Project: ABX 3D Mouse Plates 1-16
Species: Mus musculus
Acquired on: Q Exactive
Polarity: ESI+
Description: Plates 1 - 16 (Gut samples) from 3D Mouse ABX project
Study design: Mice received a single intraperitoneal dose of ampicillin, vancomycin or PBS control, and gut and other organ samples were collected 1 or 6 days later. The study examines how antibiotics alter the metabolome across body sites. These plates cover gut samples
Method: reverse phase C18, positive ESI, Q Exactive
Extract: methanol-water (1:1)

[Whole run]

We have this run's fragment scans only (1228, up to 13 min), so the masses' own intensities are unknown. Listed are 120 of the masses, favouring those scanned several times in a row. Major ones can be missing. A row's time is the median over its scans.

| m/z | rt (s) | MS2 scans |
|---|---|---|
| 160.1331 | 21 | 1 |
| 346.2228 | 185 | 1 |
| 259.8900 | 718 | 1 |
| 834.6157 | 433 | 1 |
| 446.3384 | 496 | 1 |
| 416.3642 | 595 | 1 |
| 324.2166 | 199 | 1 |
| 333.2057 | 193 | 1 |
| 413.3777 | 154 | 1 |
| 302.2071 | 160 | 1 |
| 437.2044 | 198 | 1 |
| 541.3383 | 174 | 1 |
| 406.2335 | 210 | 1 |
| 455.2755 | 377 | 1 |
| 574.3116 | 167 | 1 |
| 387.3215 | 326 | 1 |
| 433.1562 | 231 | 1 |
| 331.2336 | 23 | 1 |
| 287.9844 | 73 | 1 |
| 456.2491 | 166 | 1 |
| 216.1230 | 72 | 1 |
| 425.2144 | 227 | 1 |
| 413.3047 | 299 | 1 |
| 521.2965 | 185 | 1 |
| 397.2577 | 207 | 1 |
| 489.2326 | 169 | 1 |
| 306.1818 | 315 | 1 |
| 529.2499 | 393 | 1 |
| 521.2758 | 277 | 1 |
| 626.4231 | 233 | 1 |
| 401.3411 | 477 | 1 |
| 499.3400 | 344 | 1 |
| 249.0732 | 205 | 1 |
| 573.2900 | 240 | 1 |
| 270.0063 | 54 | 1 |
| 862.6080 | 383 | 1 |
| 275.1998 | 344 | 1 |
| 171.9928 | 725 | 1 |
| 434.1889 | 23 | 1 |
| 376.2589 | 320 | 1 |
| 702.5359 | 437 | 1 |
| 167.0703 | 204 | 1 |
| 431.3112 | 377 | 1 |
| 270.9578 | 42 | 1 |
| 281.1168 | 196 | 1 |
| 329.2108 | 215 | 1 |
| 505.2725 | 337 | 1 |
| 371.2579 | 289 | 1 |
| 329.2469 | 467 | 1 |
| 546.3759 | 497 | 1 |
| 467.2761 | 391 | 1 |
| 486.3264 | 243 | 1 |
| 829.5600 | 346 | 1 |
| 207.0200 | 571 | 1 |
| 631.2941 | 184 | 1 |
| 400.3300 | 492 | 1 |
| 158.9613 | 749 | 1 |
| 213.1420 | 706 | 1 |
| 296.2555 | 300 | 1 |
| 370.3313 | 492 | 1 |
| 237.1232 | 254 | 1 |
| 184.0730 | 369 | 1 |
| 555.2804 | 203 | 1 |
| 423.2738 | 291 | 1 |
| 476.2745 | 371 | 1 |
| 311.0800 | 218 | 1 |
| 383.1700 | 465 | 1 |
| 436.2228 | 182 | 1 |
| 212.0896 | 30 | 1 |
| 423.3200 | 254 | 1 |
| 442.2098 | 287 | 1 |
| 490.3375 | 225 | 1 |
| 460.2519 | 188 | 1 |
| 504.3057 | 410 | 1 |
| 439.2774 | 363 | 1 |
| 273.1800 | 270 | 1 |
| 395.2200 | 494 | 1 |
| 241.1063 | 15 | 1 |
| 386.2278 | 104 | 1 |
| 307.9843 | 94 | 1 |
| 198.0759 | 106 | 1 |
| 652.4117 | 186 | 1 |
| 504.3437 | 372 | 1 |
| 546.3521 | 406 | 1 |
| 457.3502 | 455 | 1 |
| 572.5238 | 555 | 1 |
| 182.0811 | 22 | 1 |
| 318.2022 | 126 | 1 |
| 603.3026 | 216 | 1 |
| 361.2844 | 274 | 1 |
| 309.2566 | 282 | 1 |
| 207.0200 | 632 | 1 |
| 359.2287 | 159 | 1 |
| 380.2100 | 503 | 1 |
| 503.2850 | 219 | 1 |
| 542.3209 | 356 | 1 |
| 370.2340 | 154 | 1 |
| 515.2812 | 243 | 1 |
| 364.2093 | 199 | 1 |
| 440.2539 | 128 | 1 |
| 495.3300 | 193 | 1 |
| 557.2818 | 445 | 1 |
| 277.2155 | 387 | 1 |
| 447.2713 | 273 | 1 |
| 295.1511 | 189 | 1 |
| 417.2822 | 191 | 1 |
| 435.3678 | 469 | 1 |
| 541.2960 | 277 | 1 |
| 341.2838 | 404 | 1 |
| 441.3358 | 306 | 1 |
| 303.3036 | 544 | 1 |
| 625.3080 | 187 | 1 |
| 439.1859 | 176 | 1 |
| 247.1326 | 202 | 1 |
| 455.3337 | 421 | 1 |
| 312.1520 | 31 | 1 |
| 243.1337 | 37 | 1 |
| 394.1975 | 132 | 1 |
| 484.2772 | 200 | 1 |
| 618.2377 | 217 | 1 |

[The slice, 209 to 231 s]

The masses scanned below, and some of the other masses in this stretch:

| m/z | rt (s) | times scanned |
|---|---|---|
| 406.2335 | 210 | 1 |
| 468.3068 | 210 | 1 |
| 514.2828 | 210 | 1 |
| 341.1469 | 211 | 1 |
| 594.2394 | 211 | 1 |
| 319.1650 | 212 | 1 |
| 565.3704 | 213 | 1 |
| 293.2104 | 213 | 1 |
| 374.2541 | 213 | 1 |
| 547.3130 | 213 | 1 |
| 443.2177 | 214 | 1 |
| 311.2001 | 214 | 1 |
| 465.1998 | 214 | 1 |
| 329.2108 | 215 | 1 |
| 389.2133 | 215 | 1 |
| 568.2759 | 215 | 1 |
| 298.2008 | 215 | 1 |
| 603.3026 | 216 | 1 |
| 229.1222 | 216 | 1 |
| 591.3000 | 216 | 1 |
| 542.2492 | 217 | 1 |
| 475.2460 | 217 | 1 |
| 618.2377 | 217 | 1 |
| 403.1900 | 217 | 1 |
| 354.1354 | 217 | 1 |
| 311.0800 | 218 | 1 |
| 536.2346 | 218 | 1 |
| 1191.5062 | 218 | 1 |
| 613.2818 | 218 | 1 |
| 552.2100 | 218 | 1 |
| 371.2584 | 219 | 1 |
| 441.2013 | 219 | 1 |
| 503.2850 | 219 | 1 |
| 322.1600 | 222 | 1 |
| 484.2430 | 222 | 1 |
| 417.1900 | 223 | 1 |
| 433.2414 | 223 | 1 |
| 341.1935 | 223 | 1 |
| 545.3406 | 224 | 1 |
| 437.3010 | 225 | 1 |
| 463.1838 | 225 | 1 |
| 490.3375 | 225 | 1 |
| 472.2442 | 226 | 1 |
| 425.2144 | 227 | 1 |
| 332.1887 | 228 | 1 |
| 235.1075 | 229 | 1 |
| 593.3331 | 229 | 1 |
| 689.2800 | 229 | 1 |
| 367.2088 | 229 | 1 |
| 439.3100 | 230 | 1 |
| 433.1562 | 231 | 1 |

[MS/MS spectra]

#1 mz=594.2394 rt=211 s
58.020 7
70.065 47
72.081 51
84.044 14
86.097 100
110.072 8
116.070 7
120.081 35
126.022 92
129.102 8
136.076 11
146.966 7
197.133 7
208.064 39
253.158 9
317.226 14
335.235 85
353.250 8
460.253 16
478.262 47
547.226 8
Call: Ranked ion formulas (unconfirmed): C26H44NO10S2+ 0.53. If C26H44NO10S2+: assigned ions: 335.235 C24H31O+, 126.022 C2H8NO3S+, 86.097 C5H12N+.

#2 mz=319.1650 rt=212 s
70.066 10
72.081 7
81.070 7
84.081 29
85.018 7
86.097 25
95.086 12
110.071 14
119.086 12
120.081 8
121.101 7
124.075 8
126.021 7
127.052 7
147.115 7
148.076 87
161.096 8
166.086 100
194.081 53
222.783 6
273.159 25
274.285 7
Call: Assigned ions: 194.081 C10H12NO3+, 166.086 C9H12NO2+, 148.076 C9H10NO+. Ion formula C17H23N2O4+; adduct and structure open.

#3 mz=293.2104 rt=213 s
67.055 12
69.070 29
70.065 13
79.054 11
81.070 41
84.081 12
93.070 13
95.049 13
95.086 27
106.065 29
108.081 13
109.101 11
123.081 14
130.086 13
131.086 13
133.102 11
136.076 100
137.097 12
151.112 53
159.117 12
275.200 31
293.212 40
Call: Mass differences fit H2O to 275.200. Fragments with one fitting formula: 151.112 C10H15O+, 123.081 C8H11O+, 95.086 C7H11+, 81.070 C6H9+, 69.070 C5H9+.

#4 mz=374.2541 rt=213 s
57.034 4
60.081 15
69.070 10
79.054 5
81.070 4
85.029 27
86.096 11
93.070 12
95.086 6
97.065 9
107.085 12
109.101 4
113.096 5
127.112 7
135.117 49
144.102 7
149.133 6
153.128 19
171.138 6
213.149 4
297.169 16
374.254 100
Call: Assigned product ions: 297.169 C16H25O5+, 153.128 C10H17O+, 135.117 C10H15+, 93.070 C7H9+, 85.029 C4H5O2+, 60.081 C3H10N+. Level 3: CAR 12:1;O2 | C19H35NO6 | [M+H]+. The places of the oxygens and of any double bond are not determined.

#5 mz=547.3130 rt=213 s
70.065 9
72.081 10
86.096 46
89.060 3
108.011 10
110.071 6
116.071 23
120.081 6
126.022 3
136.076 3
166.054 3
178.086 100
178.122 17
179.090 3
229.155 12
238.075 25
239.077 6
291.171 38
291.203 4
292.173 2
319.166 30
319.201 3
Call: Assigned ions: 319.166 C17H23N2O4+, 291.171 C16H23N2O3+, 229.155 C11H21N2O3+, 178.086 C10H12NO2+, 116.071 C5H10NO2+, 86.096 C5H12N+. C28H43N4O7+; most likely C28H42N4O7 as [M+H]+. No structure assigned.

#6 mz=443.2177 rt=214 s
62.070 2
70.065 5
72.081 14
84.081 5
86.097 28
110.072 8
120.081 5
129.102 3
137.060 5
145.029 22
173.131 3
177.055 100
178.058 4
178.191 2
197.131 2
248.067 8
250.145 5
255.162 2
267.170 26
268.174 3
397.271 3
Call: Assigned product ions: 267.170 C14H23N2O3+, 177.055 C10H9O3+, 145.029 C9H5O2+, 86.097 C5H12N+. Ion formula C24H31N2O6+; adduct and structure open.

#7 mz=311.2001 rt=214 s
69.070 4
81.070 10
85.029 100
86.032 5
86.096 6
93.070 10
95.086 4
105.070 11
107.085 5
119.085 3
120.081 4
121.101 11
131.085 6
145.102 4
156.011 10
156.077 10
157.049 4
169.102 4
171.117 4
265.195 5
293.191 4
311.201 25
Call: Assigned product ions: 131.085 C10H11+, 121.101 C9H13+, 105.070 C8H9+, 93.070 C7H9+, 85.029 C4H5O2+, 81.070 C6H9+. Ion formula C21H27O2+; adduct and structure open.

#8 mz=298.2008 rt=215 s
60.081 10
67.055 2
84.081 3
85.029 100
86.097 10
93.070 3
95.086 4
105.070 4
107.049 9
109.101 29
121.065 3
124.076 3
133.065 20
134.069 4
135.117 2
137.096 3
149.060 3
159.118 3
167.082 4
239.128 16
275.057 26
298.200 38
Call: Fragments: 133.065 C9H9O+, 109.101 C8H13+, 85.029 C4H5O2+. [M+H]+ of CAR 9:2, C16H27NO4 (rule-based lipid annotation).

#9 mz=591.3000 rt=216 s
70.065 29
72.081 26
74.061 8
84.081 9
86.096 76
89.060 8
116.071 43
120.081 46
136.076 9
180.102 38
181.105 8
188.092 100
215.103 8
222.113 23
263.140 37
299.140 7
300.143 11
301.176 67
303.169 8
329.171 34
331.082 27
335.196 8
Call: C29H43N4O9+; most likely C29H42N4O9 as [M+H]+. No structure assigned.

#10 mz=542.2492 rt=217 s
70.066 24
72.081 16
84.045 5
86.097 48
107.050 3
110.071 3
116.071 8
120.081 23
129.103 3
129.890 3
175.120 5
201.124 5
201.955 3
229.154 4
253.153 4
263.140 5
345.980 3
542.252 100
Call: Ranked ion formulas (unconfirmed): C28H36N3O8+ 0.20. Fragments with one fitting formula: 120.081 C8H10N+, 116.071 C5H10NO2+, 86.097 C5H12N+, 72.081 C4H10N+, 70.066 C4H8N+. Commonly read as 120.081 (phenylalanine immonium), 86.097 (leucine or isoleucine immonium), 70.066 (proline immonium), though other structures fit.

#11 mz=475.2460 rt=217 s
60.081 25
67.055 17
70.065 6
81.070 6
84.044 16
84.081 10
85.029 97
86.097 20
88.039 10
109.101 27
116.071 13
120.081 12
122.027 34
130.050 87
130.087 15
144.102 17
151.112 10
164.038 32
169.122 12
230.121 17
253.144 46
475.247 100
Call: Best ion formula, uncertain: C22H39N2O7S+.

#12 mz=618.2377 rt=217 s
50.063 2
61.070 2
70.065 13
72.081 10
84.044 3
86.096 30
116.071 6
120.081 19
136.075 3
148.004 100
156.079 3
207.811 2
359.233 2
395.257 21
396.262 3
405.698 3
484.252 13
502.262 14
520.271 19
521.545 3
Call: C26H45NNaO10S2+; most likely C26H45NO10S2 as [M+Na]+. No structure assigned.
Possible structures for C26H45NO10S2 [M+Na]+ (probability): CC(CCC(=O)NCCS(=O)(=O)O)C1CCC2C3C(OS(=O)(=O)O)CC4CC(O)CCC4(C)C3CC(O)C12C (0.10); 3-Sulfocholyltaurine, CC(CCC(=O)NCCS(=O)(=O)O)C1CCC2C3C(O)CC4CC(OS(=O)(=O)O)CCC4(C)C3CC(O)C12C (0.09); CC(CCC(=O)NCCS(=O)(=O)O)C1CCC2C3C(OS(=O)(=O)O)C(O)C4CC(O)CCC4(C)C3CCC12C (0.06); something else (0.75)

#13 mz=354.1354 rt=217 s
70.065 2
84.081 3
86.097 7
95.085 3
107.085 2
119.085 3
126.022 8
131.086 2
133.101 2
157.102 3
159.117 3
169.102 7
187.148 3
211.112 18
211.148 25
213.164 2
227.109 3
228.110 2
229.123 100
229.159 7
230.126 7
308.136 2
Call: Ranked ion formulas (unconfirmed): C17H24NO5S+ 0.11. Fragments with one fitting formula: 169.102 C13H13+, 86.097 C5H12N+.

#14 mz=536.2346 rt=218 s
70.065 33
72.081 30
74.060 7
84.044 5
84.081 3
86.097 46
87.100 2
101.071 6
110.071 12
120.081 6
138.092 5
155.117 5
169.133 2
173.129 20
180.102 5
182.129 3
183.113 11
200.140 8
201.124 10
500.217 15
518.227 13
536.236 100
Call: Ranked ion formulas (unconfirmed): C24H34N5O9+ 0.30. Mass differences fit H2O to 518.227. Fragments with one fitting formula: 173.129 C8H17N2O2+, 86.097 C5H12N+, 74.060 C3H8NO+, 72.081 C4H10N+, 70.065 C4H8N+. Commonly read as 86.097 (leucine or isoleucine immonium), 70.065 (proline immonium), though other structures fit.

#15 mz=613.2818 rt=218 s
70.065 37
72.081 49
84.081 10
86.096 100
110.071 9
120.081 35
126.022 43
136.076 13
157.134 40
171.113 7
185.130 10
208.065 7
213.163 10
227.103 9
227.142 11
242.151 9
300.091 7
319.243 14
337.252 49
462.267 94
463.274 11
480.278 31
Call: Appears at about the same time as scan 9, and the two masses fit one molecule, C29H42N4O9, as [M+H]+ there and [M+Na]+ here. Without that clue: Tentatively 3-Sulfocholyltaurine, CC(CCC(=O)NCCS(=O)(=O)O)C1CCC2C3C(O)CC4CC(OS(=O)(=O)O)CCC4(C)C3CC(O)C12C or a related isomer (C26H45NO10S2, [M+NH4]+).
Possible structures for C26H45NO10S2 [M+NH4]+ (probability): 3-Sulfocholyltaurine, CC(CCC(=O)NCCS(=O)(=O)O)C1CCC2C3C(O)CC4CC(OS(=O)(=O)O)CCC4(C)C3CC(O)C12C (0.29); CC(CCC(=O)NCCS(=O)(=O)O)C1CCC2C3C(OS(=O)(=O)O)CC4CC(O)CCC4(C)C3CC(O)C12C (0.04); something else (0.67)

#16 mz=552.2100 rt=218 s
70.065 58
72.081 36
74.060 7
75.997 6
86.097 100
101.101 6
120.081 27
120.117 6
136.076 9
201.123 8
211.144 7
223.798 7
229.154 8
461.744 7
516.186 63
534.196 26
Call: Fragments with one fitting formula: 136.076 C8H10NO+, 120.081 C8H10N+, 86.097 C5H12N+, 72.081 C4H10N+, 70.065 C4H8N+. Commonly read as 120.081 (phenylalanine immonium), 86.097 (leucine or isoleucine immonium), 70.065 (proline immonium), though other structures fit.

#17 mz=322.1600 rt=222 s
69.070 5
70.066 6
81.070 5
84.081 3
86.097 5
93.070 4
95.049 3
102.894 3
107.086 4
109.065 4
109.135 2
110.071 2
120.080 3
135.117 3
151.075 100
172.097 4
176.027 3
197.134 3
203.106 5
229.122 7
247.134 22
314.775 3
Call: Fragments with one fitting formula: 86.097 C5H12N+, 70.066 C4H8N+.

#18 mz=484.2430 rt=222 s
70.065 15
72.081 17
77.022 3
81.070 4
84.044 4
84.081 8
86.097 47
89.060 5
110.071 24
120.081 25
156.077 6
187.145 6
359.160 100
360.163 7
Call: Ranked ion formulas (unconfirmed): C26H34N3O6+ 0.33. Fragments with one fitting formula: 120.081 C8H10N+, 110.071 C5H8N3+, 86.097 C5H12N+, 72.081 C4H10N+, 70.065 C4H8N+. Commonly read as 120.081 (phenylalanine immonium), 110.071 (histidine immonium), 86.097 (leucine or isoleucine immonium), though other structures fit.

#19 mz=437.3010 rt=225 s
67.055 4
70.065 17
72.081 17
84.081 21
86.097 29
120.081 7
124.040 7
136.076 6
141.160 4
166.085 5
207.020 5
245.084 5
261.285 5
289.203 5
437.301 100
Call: Ranked ion formulas (unconfirmed): C24H41N2O5+ 0.83. Top candidate: [M+H]+ of C24H40N2O5. Fragments with one fitting formula: 120.081 C8H10N+, 86.097 C5H12N+, 84.081 C5H10N+, 72.081 C4H10N+, 70.065 C4H8N+. Commonly read as 120.081 (phenylalanine immonium), 86.097 (leucine or isoleucine immonium), 84.081 (lysine or pipecolate immonium), though other structures fit.

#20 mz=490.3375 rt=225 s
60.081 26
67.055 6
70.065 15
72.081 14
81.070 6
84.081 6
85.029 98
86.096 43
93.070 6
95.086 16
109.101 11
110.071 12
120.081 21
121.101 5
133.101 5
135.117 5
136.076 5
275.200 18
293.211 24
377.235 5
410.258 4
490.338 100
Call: A weak lead: CAR 18:1;O4, C25H47NO8, [M+H]+. This scan alone may not settle the call.

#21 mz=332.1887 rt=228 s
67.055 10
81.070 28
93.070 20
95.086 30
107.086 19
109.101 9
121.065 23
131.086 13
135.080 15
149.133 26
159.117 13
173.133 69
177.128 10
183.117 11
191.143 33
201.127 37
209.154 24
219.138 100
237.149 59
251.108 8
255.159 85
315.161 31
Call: Ion formula C16H30NO4S+; adduct and structure open.

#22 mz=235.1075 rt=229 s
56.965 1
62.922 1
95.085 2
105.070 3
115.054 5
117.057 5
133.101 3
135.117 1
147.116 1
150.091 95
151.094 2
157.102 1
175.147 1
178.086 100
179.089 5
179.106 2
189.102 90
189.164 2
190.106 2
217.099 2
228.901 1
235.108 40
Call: Fragment formulas: 178.086 C10H12NO2+, 150.091 C9H12NO+. C12H15N2O3+; most likely C12H14N2O3 as [M+H]+. No structure assigned. Class: Carboxylic acids and derivatives.
Possible structures for C12H14N2O3 [M+H]+ (probability): C=CCCc1ccc(C(=O)NCC(=O)O)nc1 (in silico) (0.15); something else (0.85)

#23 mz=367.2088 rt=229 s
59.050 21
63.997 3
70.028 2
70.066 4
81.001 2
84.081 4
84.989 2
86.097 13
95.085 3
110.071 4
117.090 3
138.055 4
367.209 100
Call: Fragments with one fitting formula: 138.055 C7H8NO2+, 86.097 C5H12N+, 84.081 C5H10N+, 70.066 C4H8N+, 59.050 C3H7O+. Commonly read as 86.097 (leucine or isoleucine immonium), 84.081 (lysine or pipecolate immonium), 70.066 (proline immonium), though other structures fit.

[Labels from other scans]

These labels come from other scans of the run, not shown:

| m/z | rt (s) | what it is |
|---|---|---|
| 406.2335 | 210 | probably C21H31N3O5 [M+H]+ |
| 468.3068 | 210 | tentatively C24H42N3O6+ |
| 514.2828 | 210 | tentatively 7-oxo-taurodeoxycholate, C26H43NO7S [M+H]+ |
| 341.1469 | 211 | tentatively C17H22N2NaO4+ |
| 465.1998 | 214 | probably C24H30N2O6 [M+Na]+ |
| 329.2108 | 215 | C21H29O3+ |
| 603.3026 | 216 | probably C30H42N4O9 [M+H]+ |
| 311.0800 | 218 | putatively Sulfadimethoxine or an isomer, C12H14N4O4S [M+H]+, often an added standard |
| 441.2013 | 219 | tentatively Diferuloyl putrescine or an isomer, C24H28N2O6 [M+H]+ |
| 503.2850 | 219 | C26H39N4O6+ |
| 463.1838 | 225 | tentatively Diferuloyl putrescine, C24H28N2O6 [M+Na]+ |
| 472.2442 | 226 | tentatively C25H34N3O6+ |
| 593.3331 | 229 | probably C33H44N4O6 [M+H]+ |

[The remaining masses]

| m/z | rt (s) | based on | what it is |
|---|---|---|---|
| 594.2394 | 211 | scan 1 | unknown |
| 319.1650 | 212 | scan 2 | C17H23N2O4+ |
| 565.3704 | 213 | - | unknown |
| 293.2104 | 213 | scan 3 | unknown |
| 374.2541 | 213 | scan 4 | CAR 12:1;O2, C19H35NO6 [M+H]+ |
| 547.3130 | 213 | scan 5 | probably C28H42N4O7 [M+H]+ |
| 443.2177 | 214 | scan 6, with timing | probably [M+H]+ of the molecule that gives 465.1998 (C24H30N2O6) |
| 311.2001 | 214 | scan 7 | C21H27O2+ |
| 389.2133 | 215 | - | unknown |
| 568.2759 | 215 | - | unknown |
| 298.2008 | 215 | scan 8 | CAR 9:2, C16H27NO4 [M+H]+ |
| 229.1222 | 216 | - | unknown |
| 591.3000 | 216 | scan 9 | probably C29H42N4O9 [M+H]+ |
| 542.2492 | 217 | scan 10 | unknown |
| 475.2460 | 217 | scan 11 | tentatively C22H39N2O7S+ |
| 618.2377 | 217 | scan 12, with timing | probably [M+Na]+ of the molecule that gives 613.2818 (tentatively 3-Sulfocholyltaurine or an isomer) |
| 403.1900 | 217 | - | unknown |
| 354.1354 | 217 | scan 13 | unknown |
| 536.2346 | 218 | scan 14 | unknown |
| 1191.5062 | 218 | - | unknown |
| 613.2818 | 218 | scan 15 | tentatively 3-Sulfocholyltaurine or an isomer, C26H45NO10S2 [M+NH4]+ |
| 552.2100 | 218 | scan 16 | unknown |
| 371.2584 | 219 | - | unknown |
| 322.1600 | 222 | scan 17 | unknown |
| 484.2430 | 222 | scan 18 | unknown |
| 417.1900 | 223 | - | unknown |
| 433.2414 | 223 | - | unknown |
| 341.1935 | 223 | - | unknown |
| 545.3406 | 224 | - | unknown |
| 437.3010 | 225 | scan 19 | unknown |
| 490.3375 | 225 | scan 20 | tentatively CAR 18:1;O4, C25H47NO8 [M+H]+ |
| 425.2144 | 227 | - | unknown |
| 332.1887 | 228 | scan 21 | C16H30NO4S+ |
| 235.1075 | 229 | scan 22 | probably C12H14N2O3 [M+H]+ |
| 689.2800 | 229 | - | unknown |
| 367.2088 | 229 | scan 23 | unknown |
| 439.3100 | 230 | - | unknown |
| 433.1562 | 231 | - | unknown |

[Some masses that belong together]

- At 214 s, 2 masses probably come from one molecule, C24H30N2O6: 465.1998 [M+Na]+ and 443.2177 [M+H]+.
- At 218 s, 2 masses probably come from one molecule, tentatively 3-Sulfocholyltaurine or an isomer (C26H45NO10S2): 613.2818 [M+NH4]+ and 618.2377 [M+Na]+.